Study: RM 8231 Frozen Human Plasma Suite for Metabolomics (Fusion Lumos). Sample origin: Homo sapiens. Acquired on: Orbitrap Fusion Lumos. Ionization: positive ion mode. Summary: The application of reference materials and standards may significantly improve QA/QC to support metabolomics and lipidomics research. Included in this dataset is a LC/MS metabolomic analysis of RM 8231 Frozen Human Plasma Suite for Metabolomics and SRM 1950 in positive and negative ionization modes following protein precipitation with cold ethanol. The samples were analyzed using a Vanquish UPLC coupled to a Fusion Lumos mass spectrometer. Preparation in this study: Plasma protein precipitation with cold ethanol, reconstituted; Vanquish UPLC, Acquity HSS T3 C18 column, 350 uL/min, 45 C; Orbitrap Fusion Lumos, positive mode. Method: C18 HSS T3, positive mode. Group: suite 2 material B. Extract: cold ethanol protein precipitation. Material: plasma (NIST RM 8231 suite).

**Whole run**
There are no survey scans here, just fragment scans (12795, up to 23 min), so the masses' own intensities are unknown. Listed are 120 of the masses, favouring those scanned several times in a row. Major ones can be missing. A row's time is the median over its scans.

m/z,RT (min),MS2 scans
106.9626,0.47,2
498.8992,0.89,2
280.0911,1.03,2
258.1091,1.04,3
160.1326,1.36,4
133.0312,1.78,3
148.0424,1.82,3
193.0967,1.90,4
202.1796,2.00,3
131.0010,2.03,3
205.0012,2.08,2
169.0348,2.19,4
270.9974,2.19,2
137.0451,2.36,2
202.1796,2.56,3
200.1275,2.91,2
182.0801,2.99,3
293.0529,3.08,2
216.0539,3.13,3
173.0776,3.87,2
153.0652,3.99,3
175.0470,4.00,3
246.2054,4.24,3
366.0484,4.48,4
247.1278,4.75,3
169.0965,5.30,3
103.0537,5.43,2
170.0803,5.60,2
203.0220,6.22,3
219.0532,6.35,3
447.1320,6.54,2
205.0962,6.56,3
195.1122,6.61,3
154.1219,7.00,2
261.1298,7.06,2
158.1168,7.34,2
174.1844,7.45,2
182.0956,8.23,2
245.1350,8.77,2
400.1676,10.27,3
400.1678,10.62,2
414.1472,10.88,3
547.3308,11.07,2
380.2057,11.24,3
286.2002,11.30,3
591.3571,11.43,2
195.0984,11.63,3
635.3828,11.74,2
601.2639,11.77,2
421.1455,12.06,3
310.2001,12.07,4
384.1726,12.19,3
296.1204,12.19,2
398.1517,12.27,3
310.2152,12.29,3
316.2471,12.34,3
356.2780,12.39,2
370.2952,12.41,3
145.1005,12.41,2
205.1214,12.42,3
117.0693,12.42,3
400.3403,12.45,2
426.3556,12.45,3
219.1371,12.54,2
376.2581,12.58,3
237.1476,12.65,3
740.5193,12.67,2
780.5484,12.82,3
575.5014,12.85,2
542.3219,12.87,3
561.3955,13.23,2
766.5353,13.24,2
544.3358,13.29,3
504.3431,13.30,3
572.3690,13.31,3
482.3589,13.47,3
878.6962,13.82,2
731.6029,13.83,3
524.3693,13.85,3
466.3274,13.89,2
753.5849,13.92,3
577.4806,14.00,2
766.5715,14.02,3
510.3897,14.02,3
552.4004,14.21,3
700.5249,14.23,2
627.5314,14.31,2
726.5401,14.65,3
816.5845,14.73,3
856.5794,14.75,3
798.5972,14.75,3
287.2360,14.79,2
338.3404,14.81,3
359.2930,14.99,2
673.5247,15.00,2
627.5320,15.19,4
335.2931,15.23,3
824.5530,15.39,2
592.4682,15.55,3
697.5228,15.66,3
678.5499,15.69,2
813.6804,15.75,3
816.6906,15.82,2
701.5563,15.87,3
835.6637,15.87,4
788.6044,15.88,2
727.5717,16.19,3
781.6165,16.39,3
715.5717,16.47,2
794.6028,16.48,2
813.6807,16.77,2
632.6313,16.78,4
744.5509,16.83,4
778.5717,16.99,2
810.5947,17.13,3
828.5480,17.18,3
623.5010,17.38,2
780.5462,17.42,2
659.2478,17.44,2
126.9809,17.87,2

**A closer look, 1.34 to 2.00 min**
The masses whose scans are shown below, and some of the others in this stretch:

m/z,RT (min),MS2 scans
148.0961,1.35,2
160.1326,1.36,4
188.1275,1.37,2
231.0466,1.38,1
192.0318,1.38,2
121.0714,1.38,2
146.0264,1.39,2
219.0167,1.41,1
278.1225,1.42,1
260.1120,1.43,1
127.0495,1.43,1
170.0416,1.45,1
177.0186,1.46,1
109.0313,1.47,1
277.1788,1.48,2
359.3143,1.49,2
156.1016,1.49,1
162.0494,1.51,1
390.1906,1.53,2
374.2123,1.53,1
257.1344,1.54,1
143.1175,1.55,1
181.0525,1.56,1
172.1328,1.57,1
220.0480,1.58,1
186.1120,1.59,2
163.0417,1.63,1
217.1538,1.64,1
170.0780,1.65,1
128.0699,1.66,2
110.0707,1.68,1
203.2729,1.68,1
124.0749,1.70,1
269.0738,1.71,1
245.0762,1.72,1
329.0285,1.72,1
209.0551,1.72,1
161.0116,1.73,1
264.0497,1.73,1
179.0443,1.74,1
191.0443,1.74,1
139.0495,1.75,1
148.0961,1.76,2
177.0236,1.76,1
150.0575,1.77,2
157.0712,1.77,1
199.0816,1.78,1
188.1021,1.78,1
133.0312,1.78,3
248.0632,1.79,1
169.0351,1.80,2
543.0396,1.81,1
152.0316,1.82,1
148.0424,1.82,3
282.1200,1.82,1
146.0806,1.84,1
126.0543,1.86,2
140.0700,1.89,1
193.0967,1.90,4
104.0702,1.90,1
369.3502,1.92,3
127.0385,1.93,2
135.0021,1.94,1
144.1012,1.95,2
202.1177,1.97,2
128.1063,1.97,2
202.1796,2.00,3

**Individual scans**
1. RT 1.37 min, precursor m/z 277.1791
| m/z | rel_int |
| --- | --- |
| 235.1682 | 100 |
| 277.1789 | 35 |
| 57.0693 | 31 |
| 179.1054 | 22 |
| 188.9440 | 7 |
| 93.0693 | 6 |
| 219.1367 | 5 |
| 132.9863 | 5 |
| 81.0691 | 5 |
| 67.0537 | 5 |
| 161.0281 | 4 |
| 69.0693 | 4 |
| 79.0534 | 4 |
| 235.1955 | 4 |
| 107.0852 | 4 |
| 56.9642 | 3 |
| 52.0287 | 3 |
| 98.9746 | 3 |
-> Ion C17H25O3+, likely [M+H]+ of C17H24O3; structure open. Estimated probability 0.79.
Fragment ions: 277.1789 C17H25O3+ precursor | 235.1682 C15H23O2+ (C2H2O lost) | 219.1367 C14H19O2+ (C3H6O lost) | 179.1054 C11H15O2+ (C6H10O lost) | 93.0693 C7H9+ | 81.0691 C6H9+ | 69.0693 C5H9+ | 67.0537 C5H7+ | 57.0693 C4H9+
Chance of each structure for C17H24O3 [M+H]+: (2,6-ditert-butyl-4-formylphenyl) acetate, CC(=O)Oc1c(C(C)(C)C)cc(C=O)cc1C(C)(C)C: 0.28 | (2,4-ditert-butyl-6-formylphenyl) acetate, CC(=O)Oc1c(C=O)cc(C(C)(C)C)cc1C(C)(C)C: 0.05 | (3,6-ditert-butyl-2-formylphenyl) acetate, CC(=O)Oc1c(C(C)(C)C)ccc(C(C)(C)C)c1C=O: 0.03 | CC(=O)OC=C1C=C(C(C)(C)C)C(=O)C(C(C)(C)C)=C1: 0.03 | none of these: 0.61

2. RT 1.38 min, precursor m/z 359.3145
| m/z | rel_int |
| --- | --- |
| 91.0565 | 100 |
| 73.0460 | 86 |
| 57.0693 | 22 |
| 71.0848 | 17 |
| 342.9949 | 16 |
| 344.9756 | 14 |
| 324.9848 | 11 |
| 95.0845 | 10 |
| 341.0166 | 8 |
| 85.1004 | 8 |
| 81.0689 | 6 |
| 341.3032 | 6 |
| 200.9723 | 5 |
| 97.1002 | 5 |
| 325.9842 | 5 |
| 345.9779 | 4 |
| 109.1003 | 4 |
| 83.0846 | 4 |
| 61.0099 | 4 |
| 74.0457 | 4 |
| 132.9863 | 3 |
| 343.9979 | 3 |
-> Ion formula C21H43O4+; adduct and structure open. Some main peaks are unassigned, so the spectrum may be mixed.

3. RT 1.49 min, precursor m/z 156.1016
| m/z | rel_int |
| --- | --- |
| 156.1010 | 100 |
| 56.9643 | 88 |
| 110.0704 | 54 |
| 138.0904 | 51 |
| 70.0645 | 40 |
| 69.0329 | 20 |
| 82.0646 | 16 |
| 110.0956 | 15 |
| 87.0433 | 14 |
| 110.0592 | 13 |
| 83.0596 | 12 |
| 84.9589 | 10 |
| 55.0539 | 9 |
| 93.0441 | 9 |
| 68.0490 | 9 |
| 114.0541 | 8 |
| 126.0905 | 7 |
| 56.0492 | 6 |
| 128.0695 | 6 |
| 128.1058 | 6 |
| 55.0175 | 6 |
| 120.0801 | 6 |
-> Ion formula C8H14NO2+; adduct and structure open. Estimated probability 0.99.
Fragment ions: 156.1010 C8H14NO2+ precursor | 138.0904 C8H12NO+ (H2O lost) | 128.1058 C7H14NO+ (CO lost) | 128.0695 C6H10NO2+ (C2H4 lost) | 126.0905 C7H12NO+ (CH2O lost) | 120.0801 C8H10N+ (2 H2O lost) | 114.0541 C5H8NO2+ (C3H6 lost) | 110.0956 C7H12N+ (CH2O2 lost) | 110.0592 C6H8NO+ (C2H6O lost) | 87.0433 C4H7O2+ (C4H7N lost) | 82.0646 C5H8N+ (C3H6O2 lost) | 70.0645 C4H8N+ (C4H6O2 lost) | 69.0329 C4H5O+ (C4H9NO lost) | 68.0490 C4H6N+ (C4H8O2 lost) | 56.0492 C3H6N+ | 55.0539 C4H7+ | 55.0175 C3H3O+

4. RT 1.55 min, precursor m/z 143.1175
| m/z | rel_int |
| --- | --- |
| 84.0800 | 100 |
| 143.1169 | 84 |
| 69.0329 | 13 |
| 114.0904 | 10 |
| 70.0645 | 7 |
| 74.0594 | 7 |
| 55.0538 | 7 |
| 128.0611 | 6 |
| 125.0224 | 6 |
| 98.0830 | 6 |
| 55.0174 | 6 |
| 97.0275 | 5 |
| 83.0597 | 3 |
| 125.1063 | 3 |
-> Ion C7H15N2O+, likely [M+H]+ of C7H14N2O; structure open. Estimated probability 0.72.
Fragment ions: 143.1169 C7H15N2O+ precursor | 114.0904 C6H12NO+ (CH3N lost) | 84.0800 C5H10N+ (C2H5NO lost) | 74.0594 C3H8NO+ (C4H7N lost) | 70.0645 C4H8N+ (C3H7NO lost) | 69.0329 C4H5O+ (C3H10N2 lost) | 55.0538 C4H7+ (C3H8N2O lost) | 55.0174 C3H3O+ (C4H12N2 lost)

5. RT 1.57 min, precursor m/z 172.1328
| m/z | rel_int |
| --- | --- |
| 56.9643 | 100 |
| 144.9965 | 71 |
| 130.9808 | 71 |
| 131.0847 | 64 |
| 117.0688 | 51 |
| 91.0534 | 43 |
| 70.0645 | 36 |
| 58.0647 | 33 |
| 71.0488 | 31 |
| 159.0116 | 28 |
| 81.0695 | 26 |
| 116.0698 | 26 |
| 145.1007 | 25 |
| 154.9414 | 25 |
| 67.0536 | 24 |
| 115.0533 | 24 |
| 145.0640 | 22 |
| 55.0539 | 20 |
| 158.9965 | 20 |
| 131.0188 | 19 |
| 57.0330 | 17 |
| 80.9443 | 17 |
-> Tentative composition C9H18NO2+. Some main peaks are unassigned, so the spectrum may be mixed.

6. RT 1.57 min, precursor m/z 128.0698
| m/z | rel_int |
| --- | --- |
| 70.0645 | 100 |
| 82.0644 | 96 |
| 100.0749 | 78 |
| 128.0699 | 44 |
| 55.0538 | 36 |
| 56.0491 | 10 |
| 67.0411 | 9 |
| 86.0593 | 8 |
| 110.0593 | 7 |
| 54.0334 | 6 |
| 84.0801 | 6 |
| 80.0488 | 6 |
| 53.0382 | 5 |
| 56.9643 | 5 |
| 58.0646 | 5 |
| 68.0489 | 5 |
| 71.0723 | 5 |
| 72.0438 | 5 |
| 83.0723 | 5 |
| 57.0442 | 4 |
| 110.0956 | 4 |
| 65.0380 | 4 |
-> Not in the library, but it fragments like 4-Hydroxy-2,5-Dimethylfuran-3(2h)-One (CC1=C(O)C(=O)C(C)O1) offset by -0.9840 = +HN -O. 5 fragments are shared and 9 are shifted. That gives C6H9NO2 ([M+H]+). The link is tentative.
Fragment ions: 128.0699 C6H10NO2+ precursor | 110.0593 C6H8NO+ (H2O lost) | 100.0749 C5H10NO+ (CO lost) | 86.0593 C4H8NO+ (C2H2O lost) | 84.0801 C5H10N+ (CO2 lost) | 82.0644 C5H8N+ (CH2O2 lost) | 70.0645 C4H8N+ (C2H2O2 lost) | 58.0646 C3H8N+ (C3H2O2 lost) | 56.0491 C3H6N+ (C3H4O2 lost) | 55.0538 C4H7+ (C2H3NO2 lost) | 54.0334 C3H4N+ (C3H6O2 lost)

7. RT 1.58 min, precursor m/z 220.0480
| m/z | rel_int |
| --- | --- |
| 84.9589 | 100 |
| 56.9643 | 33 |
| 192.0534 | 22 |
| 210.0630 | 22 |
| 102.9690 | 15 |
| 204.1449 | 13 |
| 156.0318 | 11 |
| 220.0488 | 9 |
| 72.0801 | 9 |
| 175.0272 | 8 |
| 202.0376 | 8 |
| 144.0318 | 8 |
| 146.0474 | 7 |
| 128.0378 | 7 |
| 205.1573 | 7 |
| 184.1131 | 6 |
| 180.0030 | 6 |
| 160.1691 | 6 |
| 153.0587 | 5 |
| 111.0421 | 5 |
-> Likely calcium adduct ion: CaC6H14NO5+. Estimated probability 0.75.

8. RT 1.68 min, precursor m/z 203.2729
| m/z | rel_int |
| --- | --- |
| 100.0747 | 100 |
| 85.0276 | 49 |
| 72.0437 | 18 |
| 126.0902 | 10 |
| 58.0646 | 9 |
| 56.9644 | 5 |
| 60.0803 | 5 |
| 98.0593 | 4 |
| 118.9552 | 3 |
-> No confident formula. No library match.

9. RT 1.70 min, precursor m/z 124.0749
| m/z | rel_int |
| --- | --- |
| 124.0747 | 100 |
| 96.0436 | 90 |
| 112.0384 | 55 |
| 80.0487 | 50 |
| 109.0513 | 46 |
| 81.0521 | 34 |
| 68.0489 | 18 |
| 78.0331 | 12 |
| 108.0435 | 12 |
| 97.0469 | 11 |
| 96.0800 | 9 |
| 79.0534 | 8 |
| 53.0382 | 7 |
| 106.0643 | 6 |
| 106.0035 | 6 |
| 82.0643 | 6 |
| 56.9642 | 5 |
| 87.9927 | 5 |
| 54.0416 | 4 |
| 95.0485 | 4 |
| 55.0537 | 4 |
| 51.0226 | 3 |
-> Ion C7H10NO+, likely [M+H]+ of C7H9NO; structure open. Estimated probability 0.71.
Fragment ions: 124.0747 C7H10NO+ precursor | 109.0513 C6H7NO+• | 108.0435 C6H6NO+ (CH4 lost) | 106.0643 C7H8N+ (H2O lost) | 96.0800 C6H10N+ (CO lost) | 96.0436 C5H6NO+ (C2H4 lost) | 95.0485 C6H7O+ (CH3N lost) | 82.0643 C5H8N+ (C2H2O lost) | 80.0487 C5H6N+ (C2H4O lost) | 79.0534 C6H7+ (CH3NO lost) | 78.0331 C5H4N+ (C2H6O lost) | 68.0489 C4H6N+ (C3H4O lost) | 55.0537 C4H7+ (C3H3NO lost) | 53.0382 C4H5+ (C3H5NO lost)

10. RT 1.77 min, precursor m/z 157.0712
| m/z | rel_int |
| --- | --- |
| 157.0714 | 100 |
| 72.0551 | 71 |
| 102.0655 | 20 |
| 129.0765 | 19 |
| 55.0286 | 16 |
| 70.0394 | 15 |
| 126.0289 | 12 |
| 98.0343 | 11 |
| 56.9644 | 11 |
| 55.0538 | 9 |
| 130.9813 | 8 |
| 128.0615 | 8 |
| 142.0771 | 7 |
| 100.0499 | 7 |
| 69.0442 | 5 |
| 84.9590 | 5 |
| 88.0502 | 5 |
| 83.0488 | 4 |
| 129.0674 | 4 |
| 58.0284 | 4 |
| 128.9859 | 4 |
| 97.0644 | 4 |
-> Ion formula C5H9N4O2+; adduct and structure open. May be an in-source fragment. Estimated probability 0.99.
Fragment ions: 157.0714 C5H9N4O2+ precursor | 129.0765 C4H9N4O+ (CO lost) | 126.0289 C4H4N3O2+ (CH5N lost) | 102.0655 C3H8N3O+ (C2HNO lost) | 100.0499 C3H6N3O+ (C2H3NO lost) | 98.0343 C3H4N3O+ (C2H5NO lost) | 69.0442 C3H5N2+ (C2H4N2O2 lost) | 58.0284 C2H4NO+ (C3H5N3O lost) | 55.0286 C2H3N2+

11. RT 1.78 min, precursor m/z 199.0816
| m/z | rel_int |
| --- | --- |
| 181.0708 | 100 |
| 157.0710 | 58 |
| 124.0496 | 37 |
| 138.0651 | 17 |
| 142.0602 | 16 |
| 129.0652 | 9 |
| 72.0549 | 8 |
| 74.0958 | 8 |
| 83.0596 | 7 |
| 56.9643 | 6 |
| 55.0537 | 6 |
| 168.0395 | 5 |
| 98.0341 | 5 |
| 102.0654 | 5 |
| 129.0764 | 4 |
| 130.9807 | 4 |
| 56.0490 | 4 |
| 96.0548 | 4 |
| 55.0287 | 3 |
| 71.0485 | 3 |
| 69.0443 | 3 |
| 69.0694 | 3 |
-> Ion C7H11N4O3+, likely [M+H]+ of C7H10N4O3; structure open. Estimated probability 0.95. Class: Organonitrogen compounds.
Fragment ions: 181.0708 C7H9N4O2+ (H2O lost) | 168.0395 C6H6N3O3+ (CH5N lost) | 157.0710 C5H9N4O2+ (C2H2O lost) | 142.0602 C5H8N3O2+ (C2H3NO lost) | 138.0651 C6H8N3O+ (CH3NO2 lost) | 129.0764 C4H9N4O+ (C3H2O2 lost) | 129.0652 C5H9N2O2+ (C2H2N2O lost) | 124.0496 C5H6N3O+ (C2H5NO2 lost) | 102.0654 C3H8N3O+ (C4H3NO2 lost) | 98.0341 C3H4N3O+ | 83.0596 C4H7N2+ | 55.0537 C4H7+

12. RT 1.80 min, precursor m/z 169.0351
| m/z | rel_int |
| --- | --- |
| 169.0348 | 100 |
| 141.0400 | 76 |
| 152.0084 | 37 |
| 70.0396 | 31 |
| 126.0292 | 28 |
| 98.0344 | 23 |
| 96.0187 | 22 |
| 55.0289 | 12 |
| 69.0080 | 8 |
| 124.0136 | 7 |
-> C5H4N4O3, seen as [M+H]+. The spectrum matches Uric acid, c12[nH]c(=O)[nH]c(=O)c1[nH]c(=O)[nH]2 (MSI level 2). Class: Imidazopyrimidines.
Fragment ions: 169.0348 C5H5N4O3+ precursor | 141.0400 C4H5N4O2+ (CO lost) | 126.0292 C4H4N3O2+ (HNCO lost) | 124.0136 C4H2N3O2+ (CH3NO lost) | 98.0344 C3H4N3O+ (C2HNO2 lost) | 96.0187 C3H2N3O+ (C2H3NO2 lost) | 69.0080 C2HN2O+ | 55.0289 C2H3N2+

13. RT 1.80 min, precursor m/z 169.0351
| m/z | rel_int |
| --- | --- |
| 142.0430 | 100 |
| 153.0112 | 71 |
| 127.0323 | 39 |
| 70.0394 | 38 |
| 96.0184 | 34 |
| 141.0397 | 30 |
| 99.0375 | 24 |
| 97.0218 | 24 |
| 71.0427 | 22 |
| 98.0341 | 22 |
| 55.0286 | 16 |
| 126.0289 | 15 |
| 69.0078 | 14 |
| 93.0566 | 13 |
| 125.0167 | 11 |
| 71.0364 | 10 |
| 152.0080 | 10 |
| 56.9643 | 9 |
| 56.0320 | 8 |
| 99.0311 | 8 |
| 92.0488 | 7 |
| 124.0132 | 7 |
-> Ion formula C5H5N4O3+; adduct and structure open. Some main peaks are unassigned, so the spectrum may be mixed.

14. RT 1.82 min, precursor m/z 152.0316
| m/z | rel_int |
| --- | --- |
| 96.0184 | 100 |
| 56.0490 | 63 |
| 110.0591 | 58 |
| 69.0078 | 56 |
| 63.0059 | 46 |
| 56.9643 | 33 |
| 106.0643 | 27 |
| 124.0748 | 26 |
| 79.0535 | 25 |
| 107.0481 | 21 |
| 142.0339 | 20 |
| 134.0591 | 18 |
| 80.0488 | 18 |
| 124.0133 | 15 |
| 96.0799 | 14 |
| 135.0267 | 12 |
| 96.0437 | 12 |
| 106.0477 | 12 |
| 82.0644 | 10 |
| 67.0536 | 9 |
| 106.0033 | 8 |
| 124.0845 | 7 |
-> By mass alone: 96.0437 C5H6NO+, 96.0184 C3H2N3O+, 80.0488 C5H6N+, 56.0490 C3H6N+. No confident formula. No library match.

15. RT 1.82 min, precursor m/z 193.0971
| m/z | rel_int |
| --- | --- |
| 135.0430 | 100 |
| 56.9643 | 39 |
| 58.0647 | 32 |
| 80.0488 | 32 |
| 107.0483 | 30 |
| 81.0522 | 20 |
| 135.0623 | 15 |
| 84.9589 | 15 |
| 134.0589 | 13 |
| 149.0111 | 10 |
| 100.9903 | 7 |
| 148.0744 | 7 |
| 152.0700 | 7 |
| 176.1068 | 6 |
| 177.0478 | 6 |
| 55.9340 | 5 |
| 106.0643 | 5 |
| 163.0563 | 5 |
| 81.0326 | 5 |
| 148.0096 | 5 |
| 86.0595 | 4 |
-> Ion formula C10H13N2O2+; adduct and structure open. Estimated probability 0.98.
Fragment ions: 152.0700 C8H10NO2+ (C2H3N lost) | 148.0744 C9H10NO+ (CH3NO lost) | 135.0430 C8H7O2+ (C2H6N2 lost) | 134.0589 C8H8NO+ (C2H5NO lost) | 107.0483 C7H7O+ (C3H6N2O lost) | 106.0643 C7H8N+ (C3H5NO2 lost) | 86.0595 C4H8NO+ | 81.0326 C5H5O+ | 80.0488 C5H6N+ | 58.0647 C3H8N+

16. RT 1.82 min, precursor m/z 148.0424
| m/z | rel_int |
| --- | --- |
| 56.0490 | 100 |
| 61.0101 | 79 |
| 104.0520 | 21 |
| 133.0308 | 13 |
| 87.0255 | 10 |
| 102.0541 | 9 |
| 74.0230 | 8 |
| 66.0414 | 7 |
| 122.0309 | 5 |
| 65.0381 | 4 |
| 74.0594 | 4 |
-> Ion formula C5H10NO2S+; adduct and structure open. Estimated probability 0.91.
Fragment ions: 104.0520 C4H10NS+ (CO2 lost) | 102.0541 C4H8NO2+ (CH2S lost) | 87.0255 C4H7S+ (CH3NO2 lost) | 74.0594 C3H8NO+ (C2H2OS lost) | 74.0230 C2H4NO2+ (C3H6S lost) | 65.0381 C5H5+ | 61.0101 C2H5S+ (C3H5NO2 lost) | 56.0490 C3H6N+ (C2H4O2S lost)
Chance of each structure for C5H11NO3S [M+H-H2O]+: Methionine sulfoxide, C[S+]([O-])CCC(N)C(=O)O: 0.11 | [(1S)-1-carboxy-3-methylsulfanylpropyl]-oxidoazanium, CSCCC([NH2+][O-])C(=O)O: 0.06 | 2-amino-4-methylsulfanylbutaneperoxoic acid, CSCCC(N)C(=O)OO: 0.06 | none of these: 0.77

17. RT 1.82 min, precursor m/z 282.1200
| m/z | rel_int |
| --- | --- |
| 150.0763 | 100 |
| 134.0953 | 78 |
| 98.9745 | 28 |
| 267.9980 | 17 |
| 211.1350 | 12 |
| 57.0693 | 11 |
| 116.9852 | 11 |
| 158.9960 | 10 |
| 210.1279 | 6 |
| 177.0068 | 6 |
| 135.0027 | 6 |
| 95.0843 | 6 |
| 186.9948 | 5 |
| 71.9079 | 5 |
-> Ion formula C11H16N5O4+; adduct and structure open. Estimated probability 0.98. Class: Purine nucleosides.
Fragment ions: 150.0763 C6H8N5+ | 134.0953 C9H12N+ | 95.0843 C7H11+ | 57.0693 C4H9+

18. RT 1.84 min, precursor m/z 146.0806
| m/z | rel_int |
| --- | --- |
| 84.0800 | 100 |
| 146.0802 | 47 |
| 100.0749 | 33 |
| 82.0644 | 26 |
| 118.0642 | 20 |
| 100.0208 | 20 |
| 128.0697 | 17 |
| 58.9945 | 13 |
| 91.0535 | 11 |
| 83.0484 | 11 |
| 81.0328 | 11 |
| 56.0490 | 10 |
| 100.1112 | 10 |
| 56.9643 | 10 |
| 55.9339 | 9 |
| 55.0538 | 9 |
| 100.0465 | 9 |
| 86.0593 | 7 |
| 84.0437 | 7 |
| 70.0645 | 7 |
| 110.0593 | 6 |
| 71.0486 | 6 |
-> Ion C6H12NO3+, likely [M+H]+ of C6H11NO3; structure open. Estimated probability 0.75.
Fragment ions: 146.0802 C6H12NO3+ precursor | 128.0697 C6H10NO2+ (H2O lost) | 110.0593 C6H8NO+ (2 H2O lost) | 100.0749 C5H10NO+ (CH2O2 lost) | 86.0593 C4H8NO+ (C2H4O2 lost) | 84.0800 C5H10N+ (CH2O3 lost) | 84.0437 C4H6NO+ (C2H6O2 lost) | 83.0484 C5H7O+ (CH5NO2 lost) | 82.0644 C5H8N+ (CH2O2 + H2O lost) | 81.0328 C5H5O+ | 71.0486 C4H7O+ (C2H5NO2 lost) | 70.0645 C4H8N+ (C2H4O3 lost) | 56.0490 C3H6N+ (C3H6O3 lost) | 55.0538 C4H7+ (C2H5NO3 lost)

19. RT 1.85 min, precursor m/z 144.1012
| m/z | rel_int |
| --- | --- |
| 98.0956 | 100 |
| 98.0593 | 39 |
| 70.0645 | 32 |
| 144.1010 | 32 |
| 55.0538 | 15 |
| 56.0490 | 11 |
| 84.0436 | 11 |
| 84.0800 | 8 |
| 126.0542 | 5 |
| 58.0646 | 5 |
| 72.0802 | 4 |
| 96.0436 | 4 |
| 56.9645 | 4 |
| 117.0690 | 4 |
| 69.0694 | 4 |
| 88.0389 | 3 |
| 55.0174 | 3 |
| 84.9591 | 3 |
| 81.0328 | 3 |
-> Ion formula C7H14NO2+; adduct and structure open. Estimated probability 0.99.
Fragment ions: 144.1010 C7H14NO2+ precursor | 98.0956 C6H12N+ (CH2O2 lost) | 98.0593 C5H8NO+ (C2H6O lost) | 84.0800 C5H10N+ (C2H4O2 lost) | 84.0436 C4H6NO+ (C3H8O lost) | 72.0802 C4H10N+ (C3H4O2 lost) | 70.0645 C4H8N+ (C3H6O2 lost) | 58.0646 C3H8N+ (C4H6O2 lost) | 56.0490 C3H6N+ (C4H8O2 lost) | 55.0538 C4H7+ (C3H7NO2 lost)

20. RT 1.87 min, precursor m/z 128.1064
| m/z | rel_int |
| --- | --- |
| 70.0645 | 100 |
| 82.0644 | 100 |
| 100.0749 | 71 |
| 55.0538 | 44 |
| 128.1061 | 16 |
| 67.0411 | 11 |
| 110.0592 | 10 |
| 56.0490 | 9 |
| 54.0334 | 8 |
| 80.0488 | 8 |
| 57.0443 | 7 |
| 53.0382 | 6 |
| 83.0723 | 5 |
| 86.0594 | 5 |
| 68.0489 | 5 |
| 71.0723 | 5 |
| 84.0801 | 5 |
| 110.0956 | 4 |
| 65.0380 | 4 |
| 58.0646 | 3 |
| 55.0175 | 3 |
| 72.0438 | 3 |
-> Ion formula C7H14NO+; adduct and structure open. Estimated probability 0.92.
Fragment ions: 128.1061 C7H14NO+ precursor | 110.0956 C7H12N+ (H2O lost) | 100.0749 C5H10NO+ (C2H4 lost) | 86.0594 C4H8NO+ (C3H6 lost) | 84.0801 C5H10N+ (C2H4O lost) | 82.0644 C5H8N+ (C2H6O lost) | 80.0488 C5H6N+ | 70.0645 C4H8N+ (C3H6O lost) | 68.0489 C4H6N+ (C3H8O lost) | 56.0490 C3H6N+ (C4H8O lost) | 55.0538 C4H7+ (C3H7NO lost) | 54.0334 C3H4N+ (C4H10O lost) | 53.0382 C4H5+ (C3H9NO lost)

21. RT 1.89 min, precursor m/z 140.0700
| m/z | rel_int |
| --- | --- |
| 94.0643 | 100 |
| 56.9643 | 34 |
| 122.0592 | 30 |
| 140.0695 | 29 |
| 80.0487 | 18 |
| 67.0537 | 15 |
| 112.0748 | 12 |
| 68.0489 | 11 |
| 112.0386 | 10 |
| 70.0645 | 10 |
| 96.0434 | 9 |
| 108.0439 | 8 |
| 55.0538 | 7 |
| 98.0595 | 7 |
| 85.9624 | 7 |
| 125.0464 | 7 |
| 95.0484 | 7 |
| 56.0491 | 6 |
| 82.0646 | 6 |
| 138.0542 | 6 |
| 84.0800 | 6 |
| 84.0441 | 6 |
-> Ion formula C7H10NO2+; adduct and structure open. Estimated probability 1.00.
Fragment ions: 140.0695 C7H10NO2+ precursor | 122.0592 C7H8NO+ (H2O lost) | 112.0748 C6H10NO+ (CO lost) | 112.0386 C5H6NO2+ (C2H4 lost) | 108.0439 C6H6NO+ (CH4O lost) | 98.0595 C5H8NO+ (C2H2O lost) | 96.0434 C5H6NO+ (C2H4O lost) | 95.0484 C6H7O+ (CH3NO lost) | 94.0643 C6H8N+ (CH2O2 lost) | 84.0800 C5H10N+ (C2O2 lost) | 84.0441 C4H6NO+ (C3H4O lost) | 82.0646 C5H8N+ (C2H2O2 lost) | 80.0487 C5H6N+ (C2H4O2 lost) | 70.0645 C4H8N+ (C3H2O2 lost) | 68.0489 C4H6N+ (C3H4O2 lost) | 67.0537 C5H7+ (C2H3NO2 lost) | 56.0491 C3H6N+ (C4H4O2 lost) | 55.0538 C4H7+ (C3H3NO2 lost)
Chance of each structure: deferiprone, Cc1c(O)c(=O)ccn1C as [M+H]+: 0.07 | 5-(hydroxymethyl)-1-methylpyrrole-2-carbaldehyde, Cn1c(C=O)ccc1CO as [M+H]+: 0.06 | 1,4-dimethylpyridin-1-ium-2,3-diol, Cc1cc[n+](C)c(O)c1O as [M+H]+: 0.03 | none of these: 0.84

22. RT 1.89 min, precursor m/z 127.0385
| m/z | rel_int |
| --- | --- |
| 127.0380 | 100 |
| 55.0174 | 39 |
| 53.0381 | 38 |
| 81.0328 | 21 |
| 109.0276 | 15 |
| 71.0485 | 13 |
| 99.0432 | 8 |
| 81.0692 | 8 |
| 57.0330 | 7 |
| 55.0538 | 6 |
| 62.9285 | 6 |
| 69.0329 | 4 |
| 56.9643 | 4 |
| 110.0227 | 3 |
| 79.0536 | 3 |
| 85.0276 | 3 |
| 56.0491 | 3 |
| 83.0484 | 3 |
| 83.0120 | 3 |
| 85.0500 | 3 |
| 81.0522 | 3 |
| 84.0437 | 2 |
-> Ion formula C6H7O3+; adduct and structure open. Estimated probability 0.99.
Fragment ions: 127.0380 C6H7O3+ precursor | 109.0276 C6H5O2+ (H2O lost) | 99.0432 C5H7O2+ (CO lost) | 85.0276 C4H5O2+ (C2H2O lost) | 83.0484 C5H7O+ (CO2 lost) | 83.0120 C4H3O2+ (C2H4O lost) | 81.0328 C5H5O+ (CH2O2 lost) | 71.0485 C4H7O+ (C2O2 lost) | 69.0329 C4H5O+ (C2H2O2 lost) | 57.0330 C3H5O+ (C3H2O2 lost) | 55.0538 C4H7+ (C2O3 lost) | 55.0174 C3H3O+ (C3H4O2 lost) | 53.0381 C4H5+ (C2H2O3 lost)

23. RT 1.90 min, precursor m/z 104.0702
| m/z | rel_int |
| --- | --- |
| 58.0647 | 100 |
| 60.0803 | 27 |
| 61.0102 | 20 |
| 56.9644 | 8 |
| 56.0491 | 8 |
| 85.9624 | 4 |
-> Ion C4H10NO2+, likely [M+H]+ of C4H9NO2; structure open. Estimated probability 0.99. Class: Carboxylic acids and derivatives.
Fragment ions: 60.0803 C3H10N+ (CO2 lost) | 58.0647 C3H8N+ (CH2O2 lost) | 56.0491 C3H6N+ (CH4O2 lost)
Chance of each structure for C4H9NO2 [M+H]+: 2-aminobutyric acid, CCC(N)C(=O)O: 0.10 | N-Ethylglycine, CCNCC(=O)O: 0.03 | Dimethylglycine, CN(C)CC(=O)O: 0.03 | none of these: 0.84

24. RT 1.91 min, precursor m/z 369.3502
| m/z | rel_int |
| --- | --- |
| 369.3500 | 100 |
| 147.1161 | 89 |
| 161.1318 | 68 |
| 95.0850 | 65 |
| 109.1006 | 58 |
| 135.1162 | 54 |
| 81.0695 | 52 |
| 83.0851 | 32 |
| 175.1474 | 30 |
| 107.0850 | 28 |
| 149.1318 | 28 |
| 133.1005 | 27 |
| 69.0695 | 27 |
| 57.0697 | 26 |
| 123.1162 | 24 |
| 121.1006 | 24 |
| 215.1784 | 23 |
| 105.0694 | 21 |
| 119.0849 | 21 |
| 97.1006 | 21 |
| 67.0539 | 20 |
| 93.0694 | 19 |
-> Ion formula C27H45+; adduct and structure open. Estimated probability 1.00. Class: Steroids and steroid derivatives.
Fragment ions: 369.3500 C27H45+ precursor | 215.1784 C16H23+ | 175.1474 C13H19+ | 161.1318 C12H17+ | 149.1318 C11H17+ | 147.1161 C11H15+ | 135.1162 C10H15+ | 133.1005 C10H13+ | 123.1162 C9H15+ | 121.1006 C9H13+ | 119.0849 C9H11+ | 109.1006 C8H13+ | 107.0850 C8H11+ | 105.0694 C8H9+ | 97.1006 C7H13+ | 95.0850 C7H11+ | 93.0694 C7H9+ | 83.0851 C6H11+ | 81.0695 C6H9+ | 69.0695 C5H9+ | 67.0539 C5H7+ | 57.0697 C4H9+

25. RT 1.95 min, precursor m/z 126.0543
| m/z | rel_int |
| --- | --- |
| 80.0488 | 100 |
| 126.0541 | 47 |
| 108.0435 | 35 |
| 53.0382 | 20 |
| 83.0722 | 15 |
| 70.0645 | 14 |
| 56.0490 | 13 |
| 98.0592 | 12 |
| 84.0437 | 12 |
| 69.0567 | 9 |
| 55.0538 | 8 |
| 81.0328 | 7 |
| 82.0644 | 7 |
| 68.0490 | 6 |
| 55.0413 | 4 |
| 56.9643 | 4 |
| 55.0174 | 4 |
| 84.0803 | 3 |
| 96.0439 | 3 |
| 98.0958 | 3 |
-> Ion C6H8NO2+, likely [M+H]+ of C6H7NO2; structure open. Estimated probability 0.77.
Fragment ions: 126.0541 C6H8NO2+ precursor | 108.0435 C6H6NO+ (H2O lost) | 98.0592 C5H8NO+ (CO lost) | 84.0437 C4H6NO+ (C2H2O lost) | 82.0644 C5H8N+ (CO2 lost) | 81.0328 C5H5O+ (CH3NO lost) | 80.0488 C5H6N+ (CH2O2 lost) | 70.0645 C4H8N+ (C2O2 lost) | 68.0490 C4H6N+ (C2H2O2 lost) | 56.0490 C3H6N+ (C3H2O2 lost) | 55.0538 C4H7+ (C2HNO2 lost) | 53.0382 C4H5+ (C2H3NO2 lost)
Chance of each structure for C6H7NO2 [M+H]+: 4-Aminocatechol, Nc1ccc(O)c(O)c1: 0.12 | 4-iminocyclohexa-1,5-diene-1,3-diol, N=C1C=CC(O)=CC1O: 0.04 | 3-aminobenzene-1,2-diol, Nc1cccc(O)c1O: 0.03 | none of these: 0.81

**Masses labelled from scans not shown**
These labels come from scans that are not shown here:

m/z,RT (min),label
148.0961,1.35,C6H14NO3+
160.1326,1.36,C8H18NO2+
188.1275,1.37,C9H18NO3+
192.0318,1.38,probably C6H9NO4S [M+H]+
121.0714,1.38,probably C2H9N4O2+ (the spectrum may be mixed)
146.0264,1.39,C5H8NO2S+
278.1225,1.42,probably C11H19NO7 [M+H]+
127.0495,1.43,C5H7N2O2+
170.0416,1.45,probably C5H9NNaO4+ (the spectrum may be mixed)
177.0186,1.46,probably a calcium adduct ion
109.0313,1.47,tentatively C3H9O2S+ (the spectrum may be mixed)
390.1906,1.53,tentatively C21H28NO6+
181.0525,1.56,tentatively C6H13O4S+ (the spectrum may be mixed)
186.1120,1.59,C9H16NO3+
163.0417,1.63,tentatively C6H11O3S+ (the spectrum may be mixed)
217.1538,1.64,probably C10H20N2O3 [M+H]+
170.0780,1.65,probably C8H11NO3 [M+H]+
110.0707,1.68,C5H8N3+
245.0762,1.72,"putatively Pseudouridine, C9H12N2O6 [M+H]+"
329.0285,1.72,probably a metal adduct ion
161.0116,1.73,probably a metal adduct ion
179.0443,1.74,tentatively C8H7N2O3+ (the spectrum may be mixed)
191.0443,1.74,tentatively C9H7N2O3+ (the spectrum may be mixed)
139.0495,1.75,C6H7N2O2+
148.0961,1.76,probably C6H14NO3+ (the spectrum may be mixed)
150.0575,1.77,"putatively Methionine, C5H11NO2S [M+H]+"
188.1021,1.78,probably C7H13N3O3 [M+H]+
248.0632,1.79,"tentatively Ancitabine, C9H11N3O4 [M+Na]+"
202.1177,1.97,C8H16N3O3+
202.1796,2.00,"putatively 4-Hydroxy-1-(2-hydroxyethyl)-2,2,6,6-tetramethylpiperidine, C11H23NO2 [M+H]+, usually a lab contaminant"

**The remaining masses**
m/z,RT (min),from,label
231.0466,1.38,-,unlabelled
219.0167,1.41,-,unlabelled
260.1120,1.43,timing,probably [M+H-H2O]+ of the molecule that gives 278.1225 (C11H19NO7)
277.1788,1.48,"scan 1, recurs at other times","probably C17H24O3 [M+H]+ (perhaps background, or a peak's tail)"
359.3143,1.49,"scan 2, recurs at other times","probably C21H43O4+ (the spectrum may be mixed) (perhaps background, or a peak's tail)"
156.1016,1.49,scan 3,C8H14NO2+
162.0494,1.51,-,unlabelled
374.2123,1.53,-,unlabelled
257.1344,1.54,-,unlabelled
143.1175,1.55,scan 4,probably C7H14N2O [M+H]+
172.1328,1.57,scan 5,tentatively C9H18NO2+ (the spectrum may be mixed)
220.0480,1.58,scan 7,probably a calcium adduct ion
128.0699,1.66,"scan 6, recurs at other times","probably C6H9NO2 [M+H]+ (perhaps background, or a peak's tail)"
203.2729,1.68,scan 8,unlabelled
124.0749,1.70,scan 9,probably C7H9NO [M+H]+
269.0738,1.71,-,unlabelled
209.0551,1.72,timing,probably [M+H-2H2O]+ of the molecule that gives 245.0762 (putatively Pseudouridine)
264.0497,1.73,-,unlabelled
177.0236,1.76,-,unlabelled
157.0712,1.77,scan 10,C5H9N4O2+
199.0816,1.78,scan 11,probably C7H10N4O3 [M+H]+
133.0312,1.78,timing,probably [M+H-NH3]+ of the molecule that gives 150.0575 (putatively Methionine)
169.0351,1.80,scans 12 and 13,"putatively Uric acid, C5H4N4O3 [M+H]+"
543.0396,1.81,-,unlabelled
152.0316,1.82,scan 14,unlabelled
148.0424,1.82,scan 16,C5H10NO2S+
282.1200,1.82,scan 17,C11H16N5O4+
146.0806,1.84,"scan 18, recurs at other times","probably C6H11NO3 [M+H]+ (perhaps background, or a peak's tail)"
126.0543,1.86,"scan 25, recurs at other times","probably C6H7NO2 [M+H]+ (perhaps background, or a peak's tail)"
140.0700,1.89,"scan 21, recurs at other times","C7H10NO2+ (perhaps background, or a peak's tail)"
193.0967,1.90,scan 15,C10H13N2O2+
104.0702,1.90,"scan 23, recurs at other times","probably C4H9NO2 [M+H]+ (perhaps background, or a peak's tail)"
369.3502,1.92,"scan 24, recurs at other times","C27H45+ (perhaps background, or a peak's tail)"
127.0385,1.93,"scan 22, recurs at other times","C6H7O3+ (perhaps background, or a peak's tail)"
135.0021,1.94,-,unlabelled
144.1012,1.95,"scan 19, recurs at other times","C7H14NO2+ (perhaps background, or a peak's tail)"
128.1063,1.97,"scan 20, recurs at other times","C7H14NO+ (perhaps background, or a peak's tail)"

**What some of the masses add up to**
- At 1.42 min, 2 masses probably come from one molecule, C11H19NO7: 278.1225 [M+H]+ and 260.1120 [M+H-H2O]+.
- At 1.72 min, 2 masses probably come from one molecule, putatively Pseudouridine (C9H12N2O6): 245.0762 [M+H]+ and 209.0551 [M+H-2H2O]+.
- At 1.77 min, 2 masses probably come from one molecule, putatively Methionine (C5H11NO2S): 150.0575 [M+H]+ and 133.0312 [M+H-NH3]+.